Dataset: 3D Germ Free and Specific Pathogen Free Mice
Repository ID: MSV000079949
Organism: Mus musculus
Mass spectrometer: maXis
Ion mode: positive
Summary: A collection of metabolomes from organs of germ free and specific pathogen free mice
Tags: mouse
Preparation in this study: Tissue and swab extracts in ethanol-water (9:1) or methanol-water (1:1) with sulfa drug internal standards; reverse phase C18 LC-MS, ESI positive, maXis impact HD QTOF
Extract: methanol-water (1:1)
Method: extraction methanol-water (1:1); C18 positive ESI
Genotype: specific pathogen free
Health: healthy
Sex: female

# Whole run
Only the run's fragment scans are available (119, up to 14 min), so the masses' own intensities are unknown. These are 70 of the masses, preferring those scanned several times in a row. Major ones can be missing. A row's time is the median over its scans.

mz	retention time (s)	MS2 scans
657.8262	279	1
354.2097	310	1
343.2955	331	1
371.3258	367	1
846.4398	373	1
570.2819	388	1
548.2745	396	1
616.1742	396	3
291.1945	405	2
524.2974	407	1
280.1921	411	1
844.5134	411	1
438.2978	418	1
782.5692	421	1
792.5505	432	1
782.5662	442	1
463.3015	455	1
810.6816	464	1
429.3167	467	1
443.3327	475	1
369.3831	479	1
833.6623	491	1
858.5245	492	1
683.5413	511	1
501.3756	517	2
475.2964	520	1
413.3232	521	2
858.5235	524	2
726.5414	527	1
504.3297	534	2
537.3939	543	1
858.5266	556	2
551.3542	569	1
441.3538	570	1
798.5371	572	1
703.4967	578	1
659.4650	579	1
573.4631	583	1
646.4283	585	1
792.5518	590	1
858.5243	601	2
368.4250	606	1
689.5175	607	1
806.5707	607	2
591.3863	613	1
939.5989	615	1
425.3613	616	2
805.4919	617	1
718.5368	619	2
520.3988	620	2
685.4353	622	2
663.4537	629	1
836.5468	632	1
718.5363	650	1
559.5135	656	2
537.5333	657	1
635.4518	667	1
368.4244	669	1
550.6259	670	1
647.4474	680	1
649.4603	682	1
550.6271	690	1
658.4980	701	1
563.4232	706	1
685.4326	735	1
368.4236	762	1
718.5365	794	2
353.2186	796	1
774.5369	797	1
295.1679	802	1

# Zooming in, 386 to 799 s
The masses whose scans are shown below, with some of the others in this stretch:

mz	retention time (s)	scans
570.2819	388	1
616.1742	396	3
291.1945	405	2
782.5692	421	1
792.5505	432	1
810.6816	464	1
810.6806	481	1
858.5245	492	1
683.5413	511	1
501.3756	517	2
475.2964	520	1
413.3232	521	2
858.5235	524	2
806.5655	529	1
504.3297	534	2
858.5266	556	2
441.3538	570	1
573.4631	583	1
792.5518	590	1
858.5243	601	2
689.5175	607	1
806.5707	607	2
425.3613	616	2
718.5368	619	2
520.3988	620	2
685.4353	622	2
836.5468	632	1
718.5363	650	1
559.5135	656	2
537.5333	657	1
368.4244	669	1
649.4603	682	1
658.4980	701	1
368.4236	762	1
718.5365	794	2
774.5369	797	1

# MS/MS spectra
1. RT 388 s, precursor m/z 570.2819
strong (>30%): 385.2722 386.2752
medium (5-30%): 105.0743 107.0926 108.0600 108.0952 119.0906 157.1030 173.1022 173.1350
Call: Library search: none. No formula scored well. Low-mass fragments fit 173.1022 C6H13N4O2+.

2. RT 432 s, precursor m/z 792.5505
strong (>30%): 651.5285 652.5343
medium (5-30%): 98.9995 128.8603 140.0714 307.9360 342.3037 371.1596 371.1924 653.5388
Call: The ion is C45H79NO8P+.
Annotated peaks:
371.1596 C18H28O6P+
140.0714 C7H10NO2+

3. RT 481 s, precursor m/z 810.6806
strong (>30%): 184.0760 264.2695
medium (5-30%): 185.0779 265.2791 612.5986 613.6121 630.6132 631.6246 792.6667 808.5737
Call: hexosylceramide; HexCer 18:1;O2/24:1; C48H91NO8; [M+H]+.
Annotated peaks:
792.6667 C48H90NO7+
630.6132 C46H78+•
613.6121 C39H81O4+
264.2695 C18H34N+

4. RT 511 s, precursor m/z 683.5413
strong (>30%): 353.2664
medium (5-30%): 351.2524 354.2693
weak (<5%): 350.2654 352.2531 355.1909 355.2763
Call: The ion is C38H76NaO8+.

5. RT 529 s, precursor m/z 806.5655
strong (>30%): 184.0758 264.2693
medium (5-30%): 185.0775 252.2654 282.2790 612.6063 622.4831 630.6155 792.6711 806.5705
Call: Ion C46H81NO8P+, likely [M+H]+ of C46H80NO8P; structure open. Class: Glycerophospholipids.
Annotated peaks:
806.5705 C46H81NO8P+ precursor
612.6063 C42H78NO+
282.2790 C18H36NO+
264.2693 C18H34N+
184.0758 C12H10NO+

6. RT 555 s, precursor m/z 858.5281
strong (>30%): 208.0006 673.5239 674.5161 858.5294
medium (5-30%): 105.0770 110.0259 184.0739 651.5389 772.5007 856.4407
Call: [M+H]+ of PS 42:9, C48H76NO10P (rule-based lipid annotation).
Annotated peaks:
858.5294 C48H77NO10P+ precursor
208.0006 C5H7NO6P+

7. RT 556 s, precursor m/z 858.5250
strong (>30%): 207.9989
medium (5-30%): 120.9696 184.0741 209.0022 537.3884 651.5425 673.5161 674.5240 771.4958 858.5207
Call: Tentatively the lipid PS 40:6 (C46H78NO10P, [M+Na]+).
Annotated peaks:
858.5207 C46H78NNaO10P+ precursor
207.9989 C3H8NNaO6P+

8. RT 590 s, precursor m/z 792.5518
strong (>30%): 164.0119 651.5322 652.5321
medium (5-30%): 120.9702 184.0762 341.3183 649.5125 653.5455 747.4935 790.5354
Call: Tentative composition C45H79NO8P+.

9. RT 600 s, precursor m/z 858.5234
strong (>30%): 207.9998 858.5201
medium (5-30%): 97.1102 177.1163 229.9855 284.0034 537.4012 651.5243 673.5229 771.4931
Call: Tentatively the lipid PS 40:6 (C46H78NO10P, [M+Na]+).
Annotated peaks:
858.5201 C46H78NNaO10P+ precursor
229.9855 C7H5NO6P+

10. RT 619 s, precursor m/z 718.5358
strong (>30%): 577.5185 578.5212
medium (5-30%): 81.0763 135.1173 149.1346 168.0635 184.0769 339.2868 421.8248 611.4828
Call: The ion is C39H77NO8P+. Class: Glycerophospholipids.
Annotated peaks:
611.4828 C36H68O5P+
577.5185 C37H69O4+
135.1173 C10H15+

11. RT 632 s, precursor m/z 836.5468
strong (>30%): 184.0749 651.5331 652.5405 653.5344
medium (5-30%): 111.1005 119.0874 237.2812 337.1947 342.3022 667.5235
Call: Level 3: PS 40:6 | C46H78NO10P | [M+H]+.
Annotated peaks:
653.5344 C39H73O7+
652.5405 C39H75NO4P+
342.3022 C20H40NO3+

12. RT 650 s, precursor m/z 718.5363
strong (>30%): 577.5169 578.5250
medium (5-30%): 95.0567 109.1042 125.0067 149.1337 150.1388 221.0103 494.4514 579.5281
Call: phosphatidylethanolamine; PE 34:1; C39H76NO8P; [M+H]+. Only the total of carbons and double bonds is known.
Annotated peaks:
578.5250 C33H73NO4P+
577.5169 C37H69O4+

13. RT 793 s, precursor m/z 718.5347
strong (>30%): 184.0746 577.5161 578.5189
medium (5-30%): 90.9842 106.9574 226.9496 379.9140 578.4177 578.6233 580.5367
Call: The ion is C39H77NO8P+. Class: Glycerophospholipids.
Annotated peaks:
578.4177 C30H61NO7P+
577.5161 C37H69O4+

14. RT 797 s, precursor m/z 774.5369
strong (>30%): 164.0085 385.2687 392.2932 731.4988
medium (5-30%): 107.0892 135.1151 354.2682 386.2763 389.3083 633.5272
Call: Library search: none. No formula scored well.

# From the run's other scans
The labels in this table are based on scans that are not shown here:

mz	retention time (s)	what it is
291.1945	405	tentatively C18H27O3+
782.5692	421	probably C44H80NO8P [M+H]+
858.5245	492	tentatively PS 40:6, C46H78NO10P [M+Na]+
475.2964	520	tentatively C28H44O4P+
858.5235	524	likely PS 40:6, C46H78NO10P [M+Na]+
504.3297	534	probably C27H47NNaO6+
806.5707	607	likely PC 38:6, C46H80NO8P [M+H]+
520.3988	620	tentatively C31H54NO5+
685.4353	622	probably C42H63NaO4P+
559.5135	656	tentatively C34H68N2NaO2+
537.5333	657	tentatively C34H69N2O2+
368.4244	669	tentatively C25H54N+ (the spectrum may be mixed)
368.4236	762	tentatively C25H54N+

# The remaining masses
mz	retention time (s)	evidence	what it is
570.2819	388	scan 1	unknown
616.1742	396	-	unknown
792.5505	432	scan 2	C45H79NO8P+
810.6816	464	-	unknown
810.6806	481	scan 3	HexCer 18:1;O2/24:1, C48H91NO8 [M+H]+
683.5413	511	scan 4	C38H76NaO8+
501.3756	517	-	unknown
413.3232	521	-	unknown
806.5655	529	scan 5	probably C46H80NO8P [M+H]+
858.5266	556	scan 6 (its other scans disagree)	PS 42:9, C48H76NO10P [M+H]+
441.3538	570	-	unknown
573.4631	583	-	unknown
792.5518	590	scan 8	tentatively C45H79NO8P+
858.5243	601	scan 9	tentatively PS 40:6, C46H78NO10P [M+Na]+
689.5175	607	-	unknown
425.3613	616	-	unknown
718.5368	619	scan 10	C39H77NO8P+
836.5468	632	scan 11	PS 40:6, C46H78NO10P [M+H]+
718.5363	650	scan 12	PE 34:1, C39H76NO8P [M+H]+
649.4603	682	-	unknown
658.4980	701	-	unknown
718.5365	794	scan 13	C39H77NO8P+
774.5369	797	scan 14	unknown